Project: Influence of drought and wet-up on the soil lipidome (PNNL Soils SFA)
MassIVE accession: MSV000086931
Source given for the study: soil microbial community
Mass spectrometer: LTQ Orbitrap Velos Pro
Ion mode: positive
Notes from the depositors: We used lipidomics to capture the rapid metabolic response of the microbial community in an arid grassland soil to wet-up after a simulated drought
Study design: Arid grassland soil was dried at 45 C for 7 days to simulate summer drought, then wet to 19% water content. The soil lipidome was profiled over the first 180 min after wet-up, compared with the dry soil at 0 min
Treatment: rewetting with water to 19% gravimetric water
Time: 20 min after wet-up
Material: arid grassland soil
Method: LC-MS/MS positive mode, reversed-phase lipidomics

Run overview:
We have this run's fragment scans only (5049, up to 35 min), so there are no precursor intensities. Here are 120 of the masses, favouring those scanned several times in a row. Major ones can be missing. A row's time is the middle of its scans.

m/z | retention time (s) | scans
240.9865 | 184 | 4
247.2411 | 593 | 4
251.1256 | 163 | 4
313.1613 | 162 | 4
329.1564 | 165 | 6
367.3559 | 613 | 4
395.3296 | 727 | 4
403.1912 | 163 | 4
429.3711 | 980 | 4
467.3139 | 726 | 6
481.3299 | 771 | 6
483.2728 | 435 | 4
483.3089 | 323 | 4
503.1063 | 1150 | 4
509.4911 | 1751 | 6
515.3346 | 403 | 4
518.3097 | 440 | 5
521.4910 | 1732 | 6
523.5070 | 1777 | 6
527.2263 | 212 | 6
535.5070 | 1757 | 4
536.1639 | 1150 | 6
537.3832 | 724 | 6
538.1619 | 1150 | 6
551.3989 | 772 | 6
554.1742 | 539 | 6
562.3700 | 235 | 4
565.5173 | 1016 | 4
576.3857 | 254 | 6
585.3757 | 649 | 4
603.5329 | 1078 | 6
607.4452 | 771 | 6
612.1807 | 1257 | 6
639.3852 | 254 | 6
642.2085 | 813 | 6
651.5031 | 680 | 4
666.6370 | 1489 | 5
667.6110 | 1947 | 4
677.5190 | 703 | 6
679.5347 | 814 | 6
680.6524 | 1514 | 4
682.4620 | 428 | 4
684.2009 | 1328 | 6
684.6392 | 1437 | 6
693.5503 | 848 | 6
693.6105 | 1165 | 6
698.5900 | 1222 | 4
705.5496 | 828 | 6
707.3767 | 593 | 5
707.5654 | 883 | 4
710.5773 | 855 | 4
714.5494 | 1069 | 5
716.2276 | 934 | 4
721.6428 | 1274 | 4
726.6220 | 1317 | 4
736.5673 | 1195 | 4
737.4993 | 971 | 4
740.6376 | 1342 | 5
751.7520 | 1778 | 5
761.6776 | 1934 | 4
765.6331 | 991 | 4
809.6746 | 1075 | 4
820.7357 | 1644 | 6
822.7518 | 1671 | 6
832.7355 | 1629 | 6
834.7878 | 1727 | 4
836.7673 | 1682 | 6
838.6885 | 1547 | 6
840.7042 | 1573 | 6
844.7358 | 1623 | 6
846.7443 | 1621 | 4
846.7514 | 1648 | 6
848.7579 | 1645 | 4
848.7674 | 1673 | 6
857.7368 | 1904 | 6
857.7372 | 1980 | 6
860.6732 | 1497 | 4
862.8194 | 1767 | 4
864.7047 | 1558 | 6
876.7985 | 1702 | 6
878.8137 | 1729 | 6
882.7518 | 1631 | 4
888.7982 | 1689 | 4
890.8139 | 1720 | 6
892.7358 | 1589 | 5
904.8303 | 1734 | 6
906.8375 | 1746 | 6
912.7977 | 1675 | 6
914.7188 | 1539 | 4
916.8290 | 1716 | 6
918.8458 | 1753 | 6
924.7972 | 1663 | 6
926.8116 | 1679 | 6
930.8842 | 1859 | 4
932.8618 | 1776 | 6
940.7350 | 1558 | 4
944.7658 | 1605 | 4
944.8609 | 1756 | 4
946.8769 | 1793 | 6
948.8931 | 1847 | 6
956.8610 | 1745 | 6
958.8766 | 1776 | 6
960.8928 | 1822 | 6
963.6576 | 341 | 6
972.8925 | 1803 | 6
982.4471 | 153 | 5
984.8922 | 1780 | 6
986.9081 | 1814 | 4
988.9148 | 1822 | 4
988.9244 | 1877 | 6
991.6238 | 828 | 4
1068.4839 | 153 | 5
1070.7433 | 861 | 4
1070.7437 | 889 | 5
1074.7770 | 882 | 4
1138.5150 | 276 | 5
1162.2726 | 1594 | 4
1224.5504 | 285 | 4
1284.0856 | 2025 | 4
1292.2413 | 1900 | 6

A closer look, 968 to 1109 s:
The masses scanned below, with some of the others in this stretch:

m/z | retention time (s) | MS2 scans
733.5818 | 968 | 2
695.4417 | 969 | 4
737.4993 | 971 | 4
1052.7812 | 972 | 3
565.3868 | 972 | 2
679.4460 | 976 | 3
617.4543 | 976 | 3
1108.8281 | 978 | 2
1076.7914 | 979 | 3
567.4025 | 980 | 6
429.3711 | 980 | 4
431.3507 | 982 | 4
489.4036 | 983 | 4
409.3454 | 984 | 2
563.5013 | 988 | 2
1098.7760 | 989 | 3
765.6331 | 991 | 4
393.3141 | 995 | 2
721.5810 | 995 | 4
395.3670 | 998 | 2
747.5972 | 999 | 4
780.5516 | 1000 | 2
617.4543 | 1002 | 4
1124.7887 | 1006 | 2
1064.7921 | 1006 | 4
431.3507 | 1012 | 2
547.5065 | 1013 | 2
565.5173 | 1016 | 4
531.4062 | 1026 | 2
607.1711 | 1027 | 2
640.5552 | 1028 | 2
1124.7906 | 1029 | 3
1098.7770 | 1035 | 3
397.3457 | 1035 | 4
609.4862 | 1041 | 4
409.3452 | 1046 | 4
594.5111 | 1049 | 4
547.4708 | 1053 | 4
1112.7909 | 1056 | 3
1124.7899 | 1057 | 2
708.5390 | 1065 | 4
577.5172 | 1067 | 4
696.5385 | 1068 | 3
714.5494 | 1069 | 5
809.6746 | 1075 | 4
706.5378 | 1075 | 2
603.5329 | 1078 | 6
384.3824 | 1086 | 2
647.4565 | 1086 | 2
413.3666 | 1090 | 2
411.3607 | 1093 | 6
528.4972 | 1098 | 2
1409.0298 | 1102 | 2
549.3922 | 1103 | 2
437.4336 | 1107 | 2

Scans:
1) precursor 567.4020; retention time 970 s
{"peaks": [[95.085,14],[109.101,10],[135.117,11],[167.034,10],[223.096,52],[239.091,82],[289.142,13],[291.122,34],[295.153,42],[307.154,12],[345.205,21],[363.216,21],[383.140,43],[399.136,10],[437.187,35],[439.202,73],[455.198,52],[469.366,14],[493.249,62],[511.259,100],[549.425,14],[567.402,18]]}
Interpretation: Ion C36H55O5+, likely [M+H]+ of C36H54O5; structure open. Much of the strong signal is not assigned to this ion.

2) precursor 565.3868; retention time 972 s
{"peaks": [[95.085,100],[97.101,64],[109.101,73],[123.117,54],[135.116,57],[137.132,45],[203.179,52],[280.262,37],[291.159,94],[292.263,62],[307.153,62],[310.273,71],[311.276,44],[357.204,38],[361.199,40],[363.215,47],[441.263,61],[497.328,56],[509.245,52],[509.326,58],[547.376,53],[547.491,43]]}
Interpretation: Ion C36H53O5+, likely [M+H]+ of C36H52O5; structure open.
Annotated peaks:
  95.085 = C7H11+
  97.101 = C7H13+
  109.101 = C8H13+
  123.117 = C9H15+
  135.116 = C10H15+
  137.132 = C10H17+
  203.179 = C15H23+
  291.159 = C17H23O4+
  307.153 = C17H23O5+
  357.204 = C22H29O4+
  361.199 = C21H29O5+
  363.215 = C21H31O5+
  441.263 = C27H37O5+ loss of C9H16
  509.326 = C32H45O5+ loss of C4H8
  547.376 = C36H51O4+ loss of H2O

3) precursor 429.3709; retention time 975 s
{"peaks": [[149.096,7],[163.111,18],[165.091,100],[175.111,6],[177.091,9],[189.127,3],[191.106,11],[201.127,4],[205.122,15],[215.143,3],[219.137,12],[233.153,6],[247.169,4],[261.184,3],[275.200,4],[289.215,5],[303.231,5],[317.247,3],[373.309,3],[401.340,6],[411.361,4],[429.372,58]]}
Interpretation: The ion is C29H49O2+. Likely class: Prenol lipids.
Annotated peaks:
  149.096 = C10H13O+
  163.111 = C11H15O+
  165.091 = C10H13O2+
  175.111 = C12H15O+
  177.091 = C11H13O2+
  191.106 = C12H15O2+
  205.122 = C13H17O2+
  219.137 = C14H19O2+
  233.153 = C15H21O2+ loss of C14H28
  289.215 = C19H29O2+ loss of C10H20
  303.231 = C20H31O2+ loss of C9H18
  401.340 = C27H45O2+ loss of C2H4
  411.361 = C29H47O+ loss of H2O
  429.372 = C29H49O2+ (precursor)

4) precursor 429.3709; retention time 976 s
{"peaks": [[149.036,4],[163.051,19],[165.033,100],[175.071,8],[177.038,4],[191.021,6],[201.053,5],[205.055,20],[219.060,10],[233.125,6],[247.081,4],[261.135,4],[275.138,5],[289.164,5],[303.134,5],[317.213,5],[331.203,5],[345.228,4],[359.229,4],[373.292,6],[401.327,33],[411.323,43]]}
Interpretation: Ion formula probably C29H49O2+. Much of the strong signal is not assigned to this ion.

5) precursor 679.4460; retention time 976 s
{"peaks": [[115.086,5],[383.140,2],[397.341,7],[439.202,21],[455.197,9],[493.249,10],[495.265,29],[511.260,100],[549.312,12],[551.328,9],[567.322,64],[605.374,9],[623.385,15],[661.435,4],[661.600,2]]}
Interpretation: Ion formula probably C42H64O5P+.
Annotated peaks:
  439.202 = C26H32O4P+
  455.197 = C26H32O5P+
  493.249 = C30H38O4P+ loss of C12H26O
  495.265 = C30H40O4P+ loss of C12H24O
  511.260 = C30H40O5P+ loss of C12H24
  549.312 = C34H46O4P+ loss of C8H18O
  551.328 = C34H48O4P+ loss of C8H16O
  567.322 = C34H48O5P+ loss of C8H16
  605.374 = C38H54O4P+ loss of C4H10O
  623.385 = C38H56O5P+ loss of C4H8
  661.435 = C42H62O4P+ loss of H2O
Structure candidates for C42H63O5P [M+H]+, most likely first:
  CC(C)(C)c1ccc(OP(=O)(Oc2ccc(C(C)(C)C)cc2C(C)(C)C)Oc2ccc(C(C)(C)CO)cc2C(C)(C)C)c(C(C)(C)C)c1 (in silico): 0.14
  something else: 0.86

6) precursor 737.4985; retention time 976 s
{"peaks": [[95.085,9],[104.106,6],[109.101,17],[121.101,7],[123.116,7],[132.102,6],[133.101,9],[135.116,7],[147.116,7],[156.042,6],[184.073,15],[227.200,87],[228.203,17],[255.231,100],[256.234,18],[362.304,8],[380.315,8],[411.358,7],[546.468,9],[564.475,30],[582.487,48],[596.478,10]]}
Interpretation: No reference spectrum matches. Formula: undetermined. By mass alone: 147.116 C11H15+, 135.116 C10H15+, 133.101 C10H13+, 132.102 C6H14NO2+, 123.116 C9H15+, 121.101 C9H13+, 109.101 C8H13+, 104.106 C5H14NO+, 95.085 C7H11+.

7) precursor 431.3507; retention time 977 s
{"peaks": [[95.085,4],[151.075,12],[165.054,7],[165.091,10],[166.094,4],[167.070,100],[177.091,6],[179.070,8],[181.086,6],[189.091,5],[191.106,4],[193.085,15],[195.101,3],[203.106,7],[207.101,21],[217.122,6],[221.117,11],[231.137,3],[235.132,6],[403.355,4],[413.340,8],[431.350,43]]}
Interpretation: The ion is C28H47O3+.
Annotated peaks:
  151.075 = C9H11O2+
  165.054 = C9H9O3+
  165.091 = C10H13O2+
  167.070 = C9H11O3+
  177.091 = C11H13O2+
  179.070 = C10H11O3+
  181.086 = C10H13O3+
  189.091 = C12H13O2+
  193.085 = C11H13O3+
  203.106 = C13H15O2+
  207.101 = C12H15O3+
  217.122 = C14H17O2+
  221.117 = C13H17O3+
  235.132 = C14H19O3+ loss of C14H28
  413.340 = C28H45O2+ loss of H2O
  431.350 = C28H47O3+ (precursor)

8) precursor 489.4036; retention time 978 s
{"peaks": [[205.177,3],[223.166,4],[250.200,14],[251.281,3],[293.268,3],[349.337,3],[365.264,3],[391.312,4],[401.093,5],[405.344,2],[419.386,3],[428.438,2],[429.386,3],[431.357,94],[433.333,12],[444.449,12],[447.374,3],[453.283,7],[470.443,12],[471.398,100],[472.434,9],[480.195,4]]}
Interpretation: Ion formula probably C30H53N2O3+. A better scan would help confirm this.

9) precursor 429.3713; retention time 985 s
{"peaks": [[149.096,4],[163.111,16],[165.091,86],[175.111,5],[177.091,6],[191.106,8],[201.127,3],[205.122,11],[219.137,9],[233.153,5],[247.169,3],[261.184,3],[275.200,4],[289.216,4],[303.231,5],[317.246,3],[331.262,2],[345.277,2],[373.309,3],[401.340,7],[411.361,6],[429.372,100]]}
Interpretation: The ion is C29H49O2+.
Annotated peaks:
  149.096 = C10H13O+
  163.111 = C11H15O+
  165.091 = C10H13O2+
  175.111 = C12H15O+
  177.091 = C11H13O2+
  191.106 = C12H15O2+
  205.122 = C13H17O2+
  219.137 = C14H19O2+
  233.153 = C15H21O2+ loss of C14H28
  275.200 = C18H27O2+ loss of C11H22
  289.216 = C19H29O2+ loss of C10H20
  303.231 = C20H31O2+ loss of C9H18
  401.340 = C27H45O2+ loss of C2H4
  411.361 = C29H47O+ loss of H2O
  429.372 = C29H49O2+ (precursor)

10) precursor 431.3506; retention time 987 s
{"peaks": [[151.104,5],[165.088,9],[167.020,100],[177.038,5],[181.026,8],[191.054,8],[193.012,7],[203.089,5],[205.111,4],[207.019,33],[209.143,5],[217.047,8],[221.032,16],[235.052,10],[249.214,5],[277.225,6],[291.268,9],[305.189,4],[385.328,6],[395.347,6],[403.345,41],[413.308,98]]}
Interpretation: The ion is C28H47O3+. A better scan would help confirm this. Much of the strong signal is not assigned to this ion.

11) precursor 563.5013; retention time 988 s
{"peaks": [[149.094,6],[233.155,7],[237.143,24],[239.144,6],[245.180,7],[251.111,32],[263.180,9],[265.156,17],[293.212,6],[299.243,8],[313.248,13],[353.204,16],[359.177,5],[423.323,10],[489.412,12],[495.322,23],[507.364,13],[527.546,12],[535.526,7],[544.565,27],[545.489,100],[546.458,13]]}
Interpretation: Ion formula probably C36H67O4+.

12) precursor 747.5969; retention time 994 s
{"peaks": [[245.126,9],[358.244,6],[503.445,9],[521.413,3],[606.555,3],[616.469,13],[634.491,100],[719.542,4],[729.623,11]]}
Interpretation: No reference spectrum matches. Tentative formulas, best first: C41H84N2O7P+ 0.20.

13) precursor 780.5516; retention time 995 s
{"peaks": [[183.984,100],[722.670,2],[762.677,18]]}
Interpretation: Ion formula probably C44H79NO8P+. Much of the strong signal is not assigned to this ion.

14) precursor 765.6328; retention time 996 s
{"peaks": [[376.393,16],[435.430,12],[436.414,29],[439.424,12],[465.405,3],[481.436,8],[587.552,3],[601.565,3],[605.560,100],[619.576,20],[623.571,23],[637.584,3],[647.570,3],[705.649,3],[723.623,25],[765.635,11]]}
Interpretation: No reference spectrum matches. Formula: undetermined. Precursor loses C2H2O to 723.623, C6H10O4 to 619.576.

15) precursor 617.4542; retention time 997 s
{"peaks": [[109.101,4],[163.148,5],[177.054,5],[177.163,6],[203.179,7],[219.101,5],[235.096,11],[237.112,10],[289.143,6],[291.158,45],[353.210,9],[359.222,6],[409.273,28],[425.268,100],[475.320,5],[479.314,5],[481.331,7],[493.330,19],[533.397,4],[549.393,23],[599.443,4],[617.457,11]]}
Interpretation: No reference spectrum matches. Tentative formulas, best first: C41H61O4+ 0.87. If right, neutral C41H60O4, [M+H]+. If C41H61O4+: fragments: 599.443 C41H59O3+, 549.393 C36H53O4+, 533.397 C36H53O3+, 493.330 C32H45O4+, 481.331 C31H45O4+, 479.314 C31H43O4+, 475.320 C32H43O3+, 425.268 C27H37O4+, 409.273 C27H37O3+, 359.222 C22H31O4+, 353.210 C23H29O3+, 291.158 C17H23O4+, 289.143 C17H21O4+, 237.112 C13H17O4+, 235.096 C13H15O4+, 219.101 C13H15O3+, 203.179 C15H23+, 177.163 C13H21+, 177.054 C10H9O3+, 163.148 C12H19+, 109.101 C8H13+. Precursor loses C5H8 to 549.393.

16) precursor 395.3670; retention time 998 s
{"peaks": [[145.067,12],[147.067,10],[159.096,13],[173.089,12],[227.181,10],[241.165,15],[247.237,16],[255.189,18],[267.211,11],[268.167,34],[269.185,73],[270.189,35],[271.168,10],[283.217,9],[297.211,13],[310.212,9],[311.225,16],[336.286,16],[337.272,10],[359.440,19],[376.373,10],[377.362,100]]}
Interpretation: Ion formula probably C29H47+. A better scan would help confirm this. Much of the strong signal is not assigned to this ion.

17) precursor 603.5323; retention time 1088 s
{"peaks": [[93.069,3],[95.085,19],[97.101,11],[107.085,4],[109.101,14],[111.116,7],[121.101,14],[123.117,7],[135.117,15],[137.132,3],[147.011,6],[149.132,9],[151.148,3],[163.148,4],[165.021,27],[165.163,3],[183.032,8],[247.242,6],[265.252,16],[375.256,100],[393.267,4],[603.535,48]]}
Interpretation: Ion formula probably C39H71O4+.

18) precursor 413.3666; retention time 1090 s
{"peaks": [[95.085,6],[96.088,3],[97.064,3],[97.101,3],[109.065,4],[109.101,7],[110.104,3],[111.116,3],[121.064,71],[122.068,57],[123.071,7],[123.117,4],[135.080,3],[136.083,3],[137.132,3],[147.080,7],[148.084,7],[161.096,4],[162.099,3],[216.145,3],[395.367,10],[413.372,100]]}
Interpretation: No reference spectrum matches. Formula: undetermined. By mass alone: 123.117 C9H15+, 121.064 C8H9O+, 109.101 C8H13+, 109.065 C7H9O+, 95.085 C7H11+.

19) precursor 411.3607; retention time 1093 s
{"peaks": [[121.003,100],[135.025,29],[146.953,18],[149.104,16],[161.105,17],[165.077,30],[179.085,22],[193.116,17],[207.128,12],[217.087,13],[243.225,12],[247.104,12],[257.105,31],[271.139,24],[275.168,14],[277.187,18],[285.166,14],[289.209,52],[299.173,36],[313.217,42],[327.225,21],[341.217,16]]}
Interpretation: The ion is C29H47O+. A better scan would help confirm this. Much of the strong signal is not assigned to this ion.

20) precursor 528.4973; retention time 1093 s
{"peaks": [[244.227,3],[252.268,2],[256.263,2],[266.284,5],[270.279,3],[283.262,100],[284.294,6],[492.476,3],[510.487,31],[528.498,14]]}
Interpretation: Tentatively the lipid Cer 32:0;O3 (C32H65NO4, [M+H]+).
Annotated peaks:
  266.284 = C18H36N+
  283.262 = C18H35O2+
  284.294 = C18H38NO+
  510.487 = C32H64NO3+ loss of H2O
  528.498 = C32H66NO4+ (precursor)

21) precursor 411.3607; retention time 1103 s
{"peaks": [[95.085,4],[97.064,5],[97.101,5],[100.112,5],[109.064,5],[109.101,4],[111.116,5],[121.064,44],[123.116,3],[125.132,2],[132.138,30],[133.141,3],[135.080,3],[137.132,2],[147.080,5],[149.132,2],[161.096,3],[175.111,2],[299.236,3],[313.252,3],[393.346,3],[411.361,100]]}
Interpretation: Ion C29H47O+, likely [M+H]+ of C29H46O; structure open.
Annotated peaks:
  95.085 = C7H11+
  97.064 = C6H9O+
  97.101 = C7H13+
  109.064 = C7H9O+
  109.101 = C8H13+
  111.116 = C8H15+
  121.064 = C8H9O+
  123.116 = C9H15+
  125.132 = C9H17+
  135.080 = C9H11O+
  137.132 = C10H17+
  147.080 = C10H11O+
  149.132 = C11H17+
  161.096 = C11H13O+
  175.111 = C12H15O+
  299.236 = C21H31O+ loss of C8H16
  313.252 = C22H33O+ loss of C7H14
  411.361 = C29H47O+ (precursor)
Structure candidates for C29H46O [M+H]+, most likely first:
  CCC(CCC(C)C1CCC2C3CC=C4CC(=O)C=CC4(C)C3CCC12C)C(C)C: 0.48
  5DFB5B8A-B23B-476A-A16D-E3081D5A7195, CCC(CCC(C)C1CCC2C3CCC4=CC=CC(=O)C4(C)C3CCC12C)C(C)C: 0.05
  something else: 0.47

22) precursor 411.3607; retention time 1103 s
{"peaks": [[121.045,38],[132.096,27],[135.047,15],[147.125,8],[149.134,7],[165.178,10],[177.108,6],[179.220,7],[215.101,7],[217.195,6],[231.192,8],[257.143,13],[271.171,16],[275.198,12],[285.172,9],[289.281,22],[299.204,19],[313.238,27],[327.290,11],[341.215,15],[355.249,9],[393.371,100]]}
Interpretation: The ion is C29H47O+. A better scan would help confirm this. Much of the strong signal is not assigned to this ion.

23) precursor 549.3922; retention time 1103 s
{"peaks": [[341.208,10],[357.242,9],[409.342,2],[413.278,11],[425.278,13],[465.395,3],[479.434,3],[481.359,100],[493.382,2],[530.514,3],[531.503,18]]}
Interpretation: Ion formula probably C36H53O4+. A better scan would help confirm this. Much of the strong signal is not assigned to this ion.

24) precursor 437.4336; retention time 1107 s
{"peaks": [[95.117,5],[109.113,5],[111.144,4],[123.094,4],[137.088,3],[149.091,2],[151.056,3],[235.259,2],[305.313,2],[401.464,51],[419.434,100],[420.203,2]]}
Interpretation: The ion is C29H57O2+. A better scan would help confirm this. Much of the strong signal is not assigned to this ion.

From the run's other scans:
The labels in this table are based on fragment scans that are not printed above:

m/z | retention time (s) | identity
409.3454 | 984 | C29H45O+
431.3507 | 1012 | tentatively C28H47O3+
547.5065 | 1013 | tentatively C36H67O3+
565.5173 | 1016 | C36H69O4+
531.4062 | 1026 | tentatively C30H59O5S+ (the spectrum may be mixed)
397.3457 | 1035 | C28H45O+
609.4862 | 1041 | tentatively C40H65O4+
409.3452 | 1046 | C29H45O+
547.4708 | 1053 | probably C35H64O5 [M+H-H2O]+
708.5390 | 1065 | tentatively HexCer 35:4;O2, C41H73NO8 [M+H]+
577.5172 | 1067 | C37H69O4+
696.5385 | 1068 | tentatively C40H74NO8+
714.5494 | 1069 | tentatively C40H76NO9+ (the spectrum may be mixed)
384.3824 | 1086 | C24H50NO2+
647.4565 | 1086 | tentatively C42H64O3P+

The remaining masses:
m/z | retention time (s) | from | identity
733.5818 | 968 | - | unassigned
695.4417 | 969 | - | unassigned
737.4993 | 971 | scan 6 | unassigned
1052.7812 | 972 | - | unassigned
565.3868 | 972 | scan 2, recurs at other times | probably C36H52O5 [M+H]+ (perhaps background, or a peak's tail)
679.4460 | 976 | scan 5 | tentatively C42H64O5P+
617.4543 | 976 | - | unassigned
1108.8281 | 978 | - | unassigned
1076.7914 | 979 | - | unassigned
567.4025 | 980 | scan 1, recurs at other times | probably C36H54O5 [M+H]+ (the spectrum may be mixed) (perhaps background, or a peak's tail)
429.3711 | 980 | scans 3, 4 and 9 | C29H49O2+
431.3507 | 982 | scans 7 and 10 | C28H47O3+
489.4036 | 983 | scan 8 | tentatively C30H53N2O3+
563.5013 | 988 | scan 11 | tentatively C36H67O4+
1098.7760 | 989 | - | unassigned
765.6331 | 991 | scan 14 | unassigned
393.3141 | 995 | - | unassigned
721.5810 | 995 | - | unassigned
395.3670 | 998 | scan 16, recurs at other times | tentatively C29H47+ (the spectrum may be mixed) (perhaps background, or a peak's tail)
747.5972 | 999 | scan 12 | unassigned
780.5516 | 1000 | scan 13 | tentatively C44H79NO8P+ (the spectrum may be mixed)
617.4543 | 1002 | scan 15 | unassigned
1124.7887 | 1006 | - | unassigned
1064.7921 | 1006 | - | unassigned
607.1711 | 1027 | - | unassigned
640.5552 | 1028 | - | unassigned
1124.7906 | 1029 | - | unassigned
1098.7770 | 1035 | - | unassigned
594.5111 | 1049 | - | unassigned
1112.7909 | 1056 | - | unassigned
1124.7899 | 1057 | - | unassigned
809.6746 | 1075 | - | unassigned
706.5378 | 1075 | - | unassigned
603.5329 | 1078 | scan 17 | tentatively C39H71O4+
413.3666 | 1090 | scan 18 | unassigned
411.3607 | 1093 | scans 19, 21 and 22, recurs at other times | probably C29H46O [M+H]+ (perhaps background, or a peak's tail)
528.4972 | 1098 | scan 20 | tentatively Cer 32:0;O3, C32H65NO4 [M+H]+
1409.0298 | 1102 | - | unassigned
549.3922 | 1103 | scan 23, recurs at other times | tentatively C36H53O4+ (the spectrum may be mixed) (perhaps background, or a peak's tail)
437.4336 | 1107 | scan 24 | probably C29H57O2+ (the spectrum may be mixed)